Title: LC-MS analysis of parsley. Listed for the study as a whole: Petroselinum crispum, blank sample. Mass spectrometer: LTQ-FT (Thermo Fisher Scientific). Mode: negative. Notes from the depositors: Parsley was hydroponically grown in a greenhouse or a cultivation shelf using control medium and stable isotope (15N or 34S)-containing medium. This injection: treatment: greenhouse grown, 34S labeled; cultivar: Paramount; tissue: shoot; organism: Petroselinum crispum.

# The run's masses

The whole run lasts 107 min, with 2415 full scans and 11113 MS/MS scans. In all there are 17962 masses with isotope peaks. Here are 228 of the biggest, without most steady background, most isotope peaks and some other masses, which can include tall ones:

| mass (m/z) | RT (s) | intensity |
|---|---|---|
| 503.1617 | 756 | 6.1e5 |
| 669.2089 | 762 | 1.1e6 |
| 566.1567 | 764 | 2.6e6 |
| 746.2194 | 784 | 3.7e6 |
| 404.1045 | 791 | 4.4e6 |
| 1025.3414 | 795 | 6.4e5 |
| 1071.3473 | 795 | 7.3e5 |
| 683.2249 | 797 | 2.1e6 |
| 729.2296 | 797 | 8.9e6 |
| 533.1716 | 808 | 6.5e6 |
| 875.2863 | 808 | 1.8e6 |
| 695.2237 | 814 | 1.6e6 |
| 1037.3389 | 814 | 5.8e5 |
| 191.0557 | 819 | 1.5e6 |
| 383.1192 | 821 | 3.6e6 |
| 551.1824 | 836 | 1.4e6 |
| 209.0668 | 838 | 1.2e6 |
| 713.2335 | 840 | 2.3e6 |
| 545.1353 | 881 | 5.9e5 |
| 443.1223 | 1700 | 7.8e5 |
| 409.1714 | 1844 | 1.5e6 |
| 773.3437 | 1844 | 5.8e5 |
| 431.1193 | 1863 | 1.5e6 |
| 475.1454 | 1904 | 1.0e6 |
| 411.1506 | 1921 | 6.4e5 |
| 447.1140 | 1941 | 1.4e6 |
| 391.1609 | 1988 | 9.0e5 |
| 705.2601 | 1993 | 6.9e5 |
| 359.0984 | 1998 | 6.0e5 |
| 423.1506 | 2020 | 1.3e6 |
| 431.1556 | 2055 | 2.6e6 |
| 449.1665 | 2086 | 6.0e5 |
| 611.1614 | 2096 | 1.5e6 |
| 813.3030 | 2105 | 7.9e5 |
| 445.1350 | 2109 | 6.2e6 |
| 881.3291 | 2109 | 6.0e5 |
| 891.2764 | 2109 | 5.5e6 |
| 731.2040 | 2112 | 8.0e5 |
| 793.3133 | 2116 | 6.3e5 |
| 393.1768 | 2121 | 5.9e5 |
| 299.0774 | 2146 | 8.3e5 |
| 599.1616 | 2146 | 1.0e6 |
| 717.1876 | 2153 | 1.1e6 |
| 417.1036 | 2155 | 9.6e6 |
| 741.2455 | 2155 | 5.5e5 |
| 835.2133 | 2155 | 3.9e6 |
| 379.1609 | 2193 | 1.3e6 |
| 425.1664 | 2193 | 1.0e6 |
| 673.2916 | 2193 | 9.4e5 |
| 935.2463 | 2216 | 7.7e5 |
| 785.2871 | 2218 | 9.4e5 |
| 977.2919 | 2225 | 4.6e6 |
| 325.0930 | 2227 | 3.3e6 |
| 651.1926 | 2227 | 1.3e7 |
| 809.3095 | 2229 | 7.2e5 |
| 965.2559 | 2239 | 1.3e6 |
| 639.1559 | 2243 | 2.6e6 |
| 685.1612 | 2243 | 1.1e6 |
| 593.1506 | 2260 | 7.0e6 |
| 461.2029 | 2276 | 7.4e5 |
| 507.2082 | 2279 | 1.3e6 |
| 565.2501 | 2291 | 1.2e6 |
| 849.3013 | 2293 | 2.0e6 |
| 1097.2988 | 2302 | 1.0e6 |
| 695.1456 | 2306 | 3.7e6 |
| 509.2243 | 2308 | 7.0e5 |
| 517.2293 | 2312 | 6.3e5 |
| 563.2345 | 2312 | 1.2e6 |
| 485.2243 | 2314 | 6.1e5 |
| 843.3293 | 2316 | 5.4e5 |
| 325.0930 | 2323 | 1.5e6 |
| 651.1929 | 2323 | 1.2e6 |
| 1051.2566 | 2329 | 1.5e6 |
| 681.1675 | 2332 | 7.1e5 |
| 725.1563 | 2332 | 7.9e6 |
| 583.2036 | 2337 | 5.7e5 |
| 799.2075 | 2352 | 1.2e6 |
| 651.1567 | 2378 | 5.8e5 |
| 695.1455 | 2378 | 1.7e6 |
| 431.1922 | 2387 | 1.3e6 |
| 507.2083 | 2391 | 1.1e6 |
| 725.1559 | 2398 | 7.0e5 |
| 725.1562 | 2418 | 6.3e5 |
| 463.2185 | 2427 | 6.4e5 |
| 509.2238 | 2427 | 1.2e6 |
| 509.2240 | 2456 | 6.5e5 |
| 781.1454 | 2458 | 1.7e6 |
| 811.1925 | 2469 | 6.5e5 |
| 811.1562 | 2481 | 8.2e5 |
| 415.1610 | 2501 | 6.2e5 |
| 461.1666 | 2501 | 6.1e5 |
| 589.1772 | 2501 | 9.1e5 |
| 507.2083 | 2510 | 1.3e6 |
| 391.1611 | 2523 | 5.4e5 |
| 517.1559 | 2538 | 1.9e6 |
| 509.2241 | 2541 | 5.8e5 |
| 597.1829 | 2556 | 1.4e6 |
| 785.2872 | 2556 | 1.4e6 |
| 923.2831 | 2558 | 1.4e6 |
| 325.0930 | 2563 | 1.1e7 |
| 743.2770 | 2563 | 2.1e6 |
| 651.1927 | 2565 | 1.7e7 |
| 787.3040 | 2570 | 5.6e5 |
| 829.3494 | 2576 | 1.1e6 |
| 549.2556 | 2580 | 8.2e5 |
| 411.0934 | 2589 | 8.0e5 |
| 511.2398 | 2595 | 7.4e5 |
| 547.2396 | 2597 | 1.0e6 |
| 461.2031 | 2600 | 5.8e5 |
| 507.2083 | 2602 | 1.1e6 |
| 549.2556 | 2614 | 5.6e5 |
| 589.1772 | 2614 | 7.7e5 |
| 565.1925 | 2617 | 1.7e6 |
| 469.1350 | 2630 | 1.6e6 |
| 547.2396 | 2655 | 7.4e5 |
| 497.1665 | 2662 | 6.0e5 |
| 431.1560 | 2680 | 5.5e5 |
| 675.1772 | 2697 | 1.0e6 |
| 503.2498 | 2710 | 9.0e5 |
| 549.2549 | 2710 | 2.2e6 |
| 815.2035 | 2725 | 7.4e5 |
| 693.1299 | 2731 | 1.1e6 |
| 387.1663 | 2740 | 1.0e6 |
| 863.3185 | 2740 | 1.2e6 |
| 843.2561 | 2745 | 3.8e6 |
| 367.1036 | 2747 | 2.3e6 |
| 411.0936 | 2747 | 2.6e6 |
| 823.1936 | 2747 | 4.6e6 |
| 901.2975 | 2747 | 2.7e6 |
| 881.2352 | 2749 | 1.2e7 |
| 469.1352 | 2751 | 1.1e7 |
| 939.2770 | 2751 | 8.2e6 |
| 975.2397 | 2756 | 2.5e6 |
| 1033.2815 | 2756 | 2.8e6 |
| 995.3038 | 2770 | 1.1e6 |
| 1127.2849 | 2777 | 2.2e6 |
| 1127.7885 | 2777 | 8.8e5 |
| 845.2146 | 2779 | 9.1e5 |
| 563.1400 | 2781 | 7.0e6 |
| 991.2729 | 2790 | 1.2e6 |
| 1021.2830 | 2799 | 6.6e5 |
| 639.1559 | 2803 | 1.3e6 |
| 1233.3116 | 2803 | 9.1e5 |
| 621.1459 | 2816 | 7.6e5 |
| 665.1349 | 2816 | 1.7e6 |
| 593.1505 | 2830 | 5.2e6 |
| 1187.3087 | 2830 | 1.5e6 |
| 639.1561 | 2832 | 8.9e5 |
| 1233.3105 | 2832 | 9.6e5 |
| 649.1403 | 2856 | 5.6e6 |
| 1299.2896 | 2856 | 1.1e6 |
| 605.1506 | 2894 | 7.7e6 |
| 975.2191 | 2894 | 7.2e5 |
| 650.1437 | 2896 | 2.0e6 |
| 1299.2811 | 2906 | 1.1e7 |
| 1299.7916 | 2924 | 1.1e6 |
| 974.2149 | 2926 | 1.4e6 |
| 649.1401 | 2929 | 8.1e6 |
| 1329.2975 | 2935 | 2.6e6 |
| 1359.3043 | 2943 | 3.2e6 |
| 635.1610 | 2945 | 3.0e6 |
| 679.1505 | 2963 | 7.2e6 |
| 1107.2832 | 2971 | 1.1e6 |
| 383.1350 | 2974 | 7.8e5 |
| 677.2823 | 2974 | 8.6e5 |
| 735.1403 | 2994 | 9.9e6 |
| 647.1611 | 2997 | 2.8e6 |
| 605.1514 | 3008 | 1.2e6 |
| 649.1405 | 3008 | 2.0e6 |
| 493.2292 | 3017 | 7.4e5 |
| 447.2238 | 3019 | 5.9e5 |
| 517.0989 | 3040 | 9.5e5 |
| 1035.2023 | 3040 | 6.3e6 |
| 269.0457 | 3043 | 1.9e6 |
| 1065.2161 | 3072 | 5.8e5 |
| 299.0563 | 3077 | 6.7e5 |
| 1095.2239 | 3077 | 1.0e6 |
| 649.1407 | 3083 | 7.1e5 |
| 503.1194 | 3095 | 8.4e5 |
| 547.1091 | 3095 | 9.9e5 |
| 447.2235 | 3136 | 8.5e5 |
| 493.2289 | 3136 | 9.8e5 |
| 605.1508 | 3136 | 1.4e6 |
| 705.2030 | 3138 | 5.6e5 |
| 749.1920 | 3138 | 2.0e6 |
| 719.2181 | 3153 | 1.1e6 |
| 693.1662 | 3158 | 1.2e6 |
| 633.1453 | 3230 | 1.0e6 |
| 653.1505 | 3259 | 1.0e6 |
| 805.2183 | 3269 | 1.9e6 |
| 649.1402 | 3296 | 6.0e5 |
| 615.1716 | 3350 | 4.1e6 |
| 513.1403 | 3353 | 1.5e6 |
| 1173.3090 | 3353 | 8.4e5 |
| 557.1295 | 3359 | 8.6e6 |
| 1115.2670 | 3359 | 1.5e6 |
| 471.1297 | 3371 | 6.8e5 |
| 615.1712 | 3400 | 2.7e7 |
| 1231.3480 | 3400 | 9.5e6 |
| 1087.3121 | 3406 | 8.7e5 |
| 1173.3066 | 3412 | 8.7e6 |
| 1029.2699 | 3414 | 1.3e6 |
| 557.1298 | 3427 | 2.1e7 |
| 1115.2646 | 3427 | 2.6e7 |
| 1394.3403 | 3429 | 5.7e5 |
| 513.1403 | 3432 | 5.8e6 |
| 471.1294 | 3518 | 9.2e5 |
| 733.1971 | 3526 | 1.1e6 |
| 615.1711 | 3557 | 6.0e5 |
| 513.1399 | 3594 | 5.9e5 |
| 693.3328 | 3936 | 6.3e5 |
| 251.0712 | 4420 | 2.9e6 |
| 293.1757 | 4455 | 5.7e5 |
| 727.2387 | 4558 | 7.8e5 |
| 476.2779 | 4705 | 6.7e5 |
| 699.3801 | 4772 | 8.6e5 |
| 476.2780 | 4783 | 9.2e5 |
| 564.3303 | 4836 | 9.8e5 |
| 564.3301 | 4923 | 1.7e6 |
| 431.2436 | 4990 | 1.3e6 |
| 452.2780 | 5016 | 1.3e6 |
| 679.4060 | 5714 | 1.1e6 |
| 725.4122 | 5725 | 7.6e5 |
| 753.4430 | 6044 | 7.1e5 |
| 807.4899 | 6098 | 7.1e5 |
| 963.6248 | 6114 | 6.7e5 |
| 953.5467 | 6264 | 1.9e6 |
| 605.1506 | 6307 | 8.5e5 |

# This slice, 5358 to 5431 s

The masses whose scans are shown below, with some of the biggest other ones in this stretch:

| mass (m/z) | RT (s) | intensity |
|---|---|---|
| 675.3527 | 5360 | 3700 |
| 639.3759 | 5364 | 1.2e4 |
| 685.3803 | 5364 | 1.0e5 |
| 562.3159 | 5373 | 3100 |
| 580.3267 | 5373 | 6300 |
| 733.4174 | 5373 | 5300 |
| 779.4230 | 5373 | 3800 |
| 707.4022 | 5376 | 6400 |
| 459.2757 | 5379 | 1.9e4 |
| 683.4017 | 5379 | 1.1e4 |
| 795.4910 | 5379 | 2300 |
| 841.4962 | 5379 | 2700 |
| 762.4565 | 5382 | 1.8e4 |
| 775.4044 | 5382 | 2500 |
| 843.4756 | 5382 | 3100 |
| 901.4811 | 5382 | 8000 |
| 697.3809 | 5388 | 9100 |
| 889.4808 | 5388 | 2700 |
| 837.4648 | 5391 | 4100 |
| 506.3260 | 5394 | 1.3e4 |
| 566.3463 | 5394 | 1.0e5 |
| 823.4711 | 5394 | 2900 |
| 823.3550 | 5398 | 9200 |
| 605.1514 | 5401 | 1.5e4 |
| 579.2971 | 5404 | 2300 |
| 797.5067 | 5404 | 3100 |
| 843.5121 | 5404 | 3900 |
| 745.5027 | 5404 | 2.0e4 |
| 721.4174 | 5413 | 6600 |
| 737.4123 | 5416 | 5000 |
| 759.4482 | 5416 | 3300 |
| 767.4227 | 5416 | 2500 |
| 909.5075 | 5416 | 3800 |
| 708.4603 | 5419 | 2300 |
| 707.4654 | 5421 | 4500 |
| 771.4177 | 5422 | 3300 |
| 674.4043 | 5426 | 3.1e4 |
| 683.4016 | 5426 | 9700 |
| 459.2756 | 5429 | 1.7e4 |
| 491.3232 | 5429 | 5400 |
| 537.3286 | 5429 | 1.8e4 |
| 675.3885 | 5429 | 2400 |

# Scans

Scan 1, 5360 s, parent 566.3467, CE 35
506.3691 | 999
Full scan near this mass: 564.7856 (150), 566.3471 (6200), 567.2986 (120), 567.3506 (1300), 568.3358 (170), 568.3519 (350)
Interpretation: Tentative composition C27H53NO9P-.

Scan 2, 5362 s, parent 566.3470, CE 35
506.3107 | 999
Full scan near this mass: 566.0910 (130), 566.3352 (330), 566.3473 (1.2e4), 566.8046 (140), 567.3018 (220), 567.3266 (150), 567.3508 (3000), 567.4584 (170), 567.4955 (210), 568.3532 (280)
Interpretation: Tentative composition C27H53NO9P-. A better scan would help confirm this. Much of the strong signal is not assigned to this ion.

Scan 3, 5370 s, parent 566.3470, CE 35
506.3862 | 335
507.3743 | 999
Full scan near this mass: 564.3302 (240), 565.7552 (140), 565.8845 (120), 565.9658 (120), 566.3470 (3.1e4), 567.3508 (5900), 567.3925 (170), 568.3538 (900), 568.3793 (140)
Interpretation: Tentative composition C27H53NO9P-. A better scan would help confirm this.

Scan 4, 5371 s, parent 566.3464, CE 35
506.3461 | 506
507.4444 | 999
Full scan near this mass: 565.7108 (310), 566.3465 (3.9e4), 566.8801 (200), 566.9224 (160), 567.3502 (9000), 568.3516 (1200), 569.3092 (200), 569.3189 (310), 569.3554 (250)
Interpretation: The ion is C27H53NO9P-. A better scan would help confirm this. Much of the strong signal is not assigned to this ion.

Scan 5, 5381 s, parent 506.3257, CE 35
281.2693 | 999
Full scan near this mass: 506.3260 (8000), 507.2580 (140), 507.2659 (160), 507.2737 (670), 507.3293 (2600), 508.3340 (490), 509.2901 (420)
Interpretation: Tentative composition C25H49NO7P-. Another ion of the same compound would help confirm this.

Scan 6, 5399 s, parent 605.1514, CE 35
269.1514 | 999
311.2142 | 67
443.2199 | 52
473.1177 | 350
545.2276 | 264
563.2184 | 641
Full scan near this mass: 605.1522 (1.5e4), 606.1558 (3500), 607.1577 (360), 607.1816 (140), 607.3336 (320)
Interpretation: Tentative composition C28H29O15-. A better scan would help confirm this. Much of the strong signal is not assigned to this ion.

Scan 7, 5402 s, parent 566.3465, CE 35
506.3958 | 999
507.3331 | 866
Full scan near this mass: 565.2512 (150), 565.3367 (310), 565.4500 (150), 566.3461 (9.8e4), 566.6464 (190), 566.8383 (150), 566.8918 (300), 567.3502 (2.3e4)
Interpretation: Tentative composition C27H53NO9P-. A better scan would help confirm this. Much of the strong signal is not assigned to this ion.

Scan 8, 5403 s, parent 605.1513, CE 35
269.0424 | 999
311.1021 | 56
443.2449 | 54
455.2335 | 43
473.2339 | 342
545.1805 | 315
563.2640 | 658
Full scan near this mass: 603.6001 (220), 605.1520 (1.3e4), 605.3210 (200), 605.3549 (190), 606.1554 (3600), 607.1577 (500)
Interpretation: Tentative composition C28H29O15-. A better scan would help confirm this. Much of the strong signal is not assigned to this ion.

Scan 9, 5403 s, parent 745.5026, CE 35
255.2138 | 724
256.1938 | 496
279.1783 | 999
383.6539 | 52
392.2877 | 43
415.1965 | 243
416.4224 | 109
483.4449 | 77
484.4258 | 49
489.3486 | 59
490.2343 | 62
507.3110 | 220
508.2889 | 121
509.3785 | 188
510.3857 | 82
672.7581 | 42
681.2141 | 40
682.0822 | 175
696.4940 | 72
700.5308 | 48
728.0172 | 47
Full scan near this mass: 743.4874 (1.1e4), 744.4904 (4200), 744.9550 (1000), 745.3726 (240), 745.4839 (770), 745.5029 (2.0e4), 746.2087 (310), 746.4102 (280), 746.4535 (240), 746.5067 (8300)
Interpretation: Tentative composition C40H74O10P-. Another ion of the same compound would help confirm this.

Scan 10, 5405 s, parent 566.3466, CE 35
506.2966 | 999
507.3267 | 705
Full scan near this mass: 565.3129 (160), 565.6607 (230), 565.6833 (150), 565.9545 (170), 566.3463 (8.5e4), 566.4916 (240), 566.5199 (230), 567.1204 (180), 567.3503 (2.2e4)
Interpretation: Tentative composition C27H53NO9P-. A better scan would help confirm this.

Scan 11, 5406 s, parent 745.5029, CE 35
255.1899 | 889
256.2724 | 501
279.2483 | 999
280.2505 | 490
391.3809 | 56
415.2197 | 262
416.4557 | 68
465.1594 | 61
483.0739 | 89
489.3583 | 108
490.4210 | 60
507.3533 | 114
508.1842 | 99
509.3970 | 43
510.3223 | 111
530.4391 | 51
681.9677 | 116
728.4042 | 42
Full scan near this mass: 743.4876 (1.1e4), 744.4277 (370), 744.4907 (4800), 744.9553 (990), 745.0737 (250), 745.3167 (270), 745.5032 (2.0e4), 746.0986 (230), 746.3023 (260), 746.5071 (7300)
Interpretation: Tentative composition C40H74O10P-. A better scan would help confirm this.

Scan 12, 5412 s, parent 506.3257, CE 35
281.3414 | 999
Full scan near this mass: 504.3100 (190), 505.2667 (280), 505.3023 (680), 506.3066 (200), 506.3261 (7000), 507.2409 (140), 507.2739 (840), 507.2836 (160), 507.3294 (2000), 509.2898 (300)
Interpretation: Tentative composition C32H44NO4-. Possibly formed in the source. Much of the strong signal is not assigned to this ion.

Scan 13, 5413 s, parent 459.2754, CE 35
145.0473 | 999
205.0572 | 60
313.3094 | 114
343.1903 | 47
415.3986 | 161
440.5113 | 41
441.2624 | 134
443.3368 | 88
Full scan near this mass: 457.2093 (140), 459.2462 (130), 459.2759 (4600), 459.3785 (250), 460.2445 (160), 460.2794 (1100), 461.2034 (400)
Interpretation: Tentative composition C27H39O6-. Much of the strong signal is not assigned to this ion.

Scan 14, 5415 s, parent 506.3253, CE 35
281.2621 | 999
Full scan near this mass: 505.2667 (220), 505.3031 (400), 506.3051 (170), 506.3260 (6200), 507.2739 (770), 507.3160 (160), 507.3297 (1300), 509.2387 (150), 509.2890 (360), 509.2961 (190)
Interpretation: Tentative composition C32H44NO4-. Possibly formed in the source. Much of the strong signal is not assigned to this ion.

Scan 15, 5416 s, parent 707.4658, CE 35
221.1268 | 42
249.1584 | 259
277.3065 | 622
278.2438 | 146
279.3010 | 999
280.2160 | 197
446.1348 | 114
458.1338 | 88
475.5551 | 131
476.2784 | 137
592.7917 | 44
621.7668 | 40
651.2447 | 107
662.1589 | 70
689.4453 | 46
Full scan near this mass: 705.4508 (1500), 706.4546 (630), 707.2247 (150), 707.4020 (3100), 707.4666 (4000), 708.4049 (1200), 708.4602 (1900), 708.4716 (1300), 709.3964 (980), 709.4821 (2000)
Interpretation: Tentative composition C40H68O8P-. A better scan would help confirm this. Much of the strong signal is not assigned to this ion.

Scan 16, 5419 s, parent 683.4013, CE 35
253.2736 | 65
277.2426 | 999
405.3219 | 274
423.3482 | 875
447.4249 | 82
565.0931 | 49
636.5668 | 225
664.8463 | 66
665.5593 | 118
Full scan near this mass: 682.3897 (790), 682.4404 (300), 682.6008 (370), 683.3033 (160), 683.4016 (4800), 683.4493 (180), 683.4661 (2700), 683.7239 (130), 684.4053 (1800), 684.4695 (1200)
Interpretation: Tentative composition C36H59O12-. A better scan would help confirm this. Much of the strong signal is not assigned to this ion.

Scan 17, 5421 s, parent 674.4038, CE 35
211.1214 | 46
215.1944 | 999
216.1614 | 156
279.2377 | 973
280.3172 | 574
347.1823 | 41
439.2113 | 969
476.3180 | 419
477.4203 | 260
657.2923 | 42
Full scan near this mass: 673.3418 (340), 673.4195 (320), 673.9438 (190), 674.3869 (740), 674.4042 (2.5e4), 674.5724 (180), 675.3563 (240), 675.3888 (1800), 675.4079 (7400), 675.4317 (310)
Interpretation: A weak lead: PS 28:2, C34H62NO10P, [M-H]-.
Fragment ions: 477.4203 = C30H55NO3-• | 476.3180 = C31H42NO3- | 439.2113 = C19H36O9P- | 216.1614 = C11H22NO3-

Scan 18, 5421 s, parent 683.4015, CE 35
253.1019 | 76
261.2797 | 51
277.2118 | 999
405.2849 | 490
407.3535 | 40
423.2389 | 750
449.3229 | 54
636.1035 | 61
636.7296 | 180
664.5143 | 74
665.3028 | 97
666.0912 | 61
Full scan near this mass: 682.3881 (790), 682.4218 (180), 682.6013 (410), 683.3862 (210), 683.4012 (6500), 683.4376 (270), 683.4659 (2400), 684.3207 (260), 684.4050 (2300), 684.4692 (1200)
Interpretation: Tentative composition C36H59O12-. A better scan would help confirm this.
Fragment ions: 423.2389 = C23H35O7- | 407.3535 = C26H47O3- | 405.2849 = C21H41O7- | 253.1019 = C20H13-

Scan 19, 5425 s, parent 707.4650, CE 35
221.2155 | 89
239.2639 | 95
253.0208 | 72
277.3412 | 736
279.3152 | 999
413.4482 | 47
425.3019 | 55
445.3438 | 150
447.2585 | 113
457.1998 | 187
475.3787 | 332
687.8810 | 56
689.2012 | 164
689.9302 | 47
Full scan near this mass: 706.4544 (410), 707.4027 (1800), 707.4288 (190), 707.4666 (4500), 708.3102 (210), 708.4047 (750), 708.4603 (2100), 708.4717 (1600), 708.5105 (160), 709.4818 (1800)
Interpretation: Tentative composition C40H68O8P-. A better scan would help confirm this. Much of the strong signal is not assigned to this ion.

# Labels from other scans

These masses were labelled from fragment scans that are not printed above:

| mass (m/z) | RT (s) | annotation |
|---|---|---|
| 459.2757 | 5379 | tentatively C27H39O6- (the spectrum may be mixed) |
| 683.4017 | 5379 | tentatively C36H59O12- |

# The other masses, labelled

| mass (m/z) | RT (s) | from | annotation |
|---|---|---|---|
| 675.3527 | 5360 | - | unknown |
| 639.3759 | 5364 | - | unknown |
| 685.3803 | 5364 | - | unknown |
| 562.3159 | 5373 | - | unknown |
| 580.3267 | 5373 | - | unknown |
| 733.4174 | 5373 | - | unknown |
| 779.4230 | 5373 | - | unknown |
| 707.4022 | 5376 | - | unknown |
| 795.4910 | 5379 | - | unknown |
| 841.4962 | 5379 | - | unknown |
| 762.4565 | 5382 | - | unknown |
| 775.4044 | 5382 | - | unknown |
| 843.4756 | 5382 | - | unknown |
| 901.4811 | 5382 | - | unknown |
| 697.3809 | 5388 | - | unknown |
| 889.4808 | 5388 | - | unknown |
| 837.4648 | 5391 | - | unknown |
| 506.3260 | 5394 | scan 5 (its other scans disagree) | tentatively C25H49NO7P- |
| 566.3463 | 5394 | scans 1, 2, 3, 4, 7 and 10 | tentatively C27H53NO9P- |
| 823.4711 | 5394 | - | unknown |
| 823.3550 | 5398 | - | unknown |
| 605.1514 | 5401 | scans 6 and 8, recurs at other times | tentatively C28H29O15- (the spectrum may be mixed) (perhaps background, or a peak's tail) |
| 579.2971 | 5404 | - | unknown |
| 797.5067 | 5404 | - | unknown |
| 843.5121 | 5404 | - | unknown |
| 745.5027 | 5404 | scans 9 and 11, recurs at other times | tentatively C40H74O10P- (perhaps background, or a peak's tail) |
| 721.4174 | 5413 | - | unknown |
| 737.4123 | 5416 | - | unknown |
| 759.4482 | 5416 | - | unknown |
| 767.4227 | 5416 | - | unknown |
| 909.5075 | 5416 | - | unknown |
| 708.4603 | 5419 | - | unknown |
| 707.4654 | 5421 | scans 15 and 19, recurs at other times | tentatively C40H68O8P- (the spectrum may be mixed) (perhaps background, or a peak's tail) |
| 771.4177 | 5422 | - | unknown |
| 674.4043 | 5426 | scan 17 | tentatively PS 28:2, C34H62NO10P [M-H]- |
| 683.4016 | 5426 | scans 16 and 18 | tentatively C36H59O12- (the spectrum may be mixed) |
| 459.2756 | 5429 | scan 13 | tentatively C27H39O6- (the spectrum may be mixed) |
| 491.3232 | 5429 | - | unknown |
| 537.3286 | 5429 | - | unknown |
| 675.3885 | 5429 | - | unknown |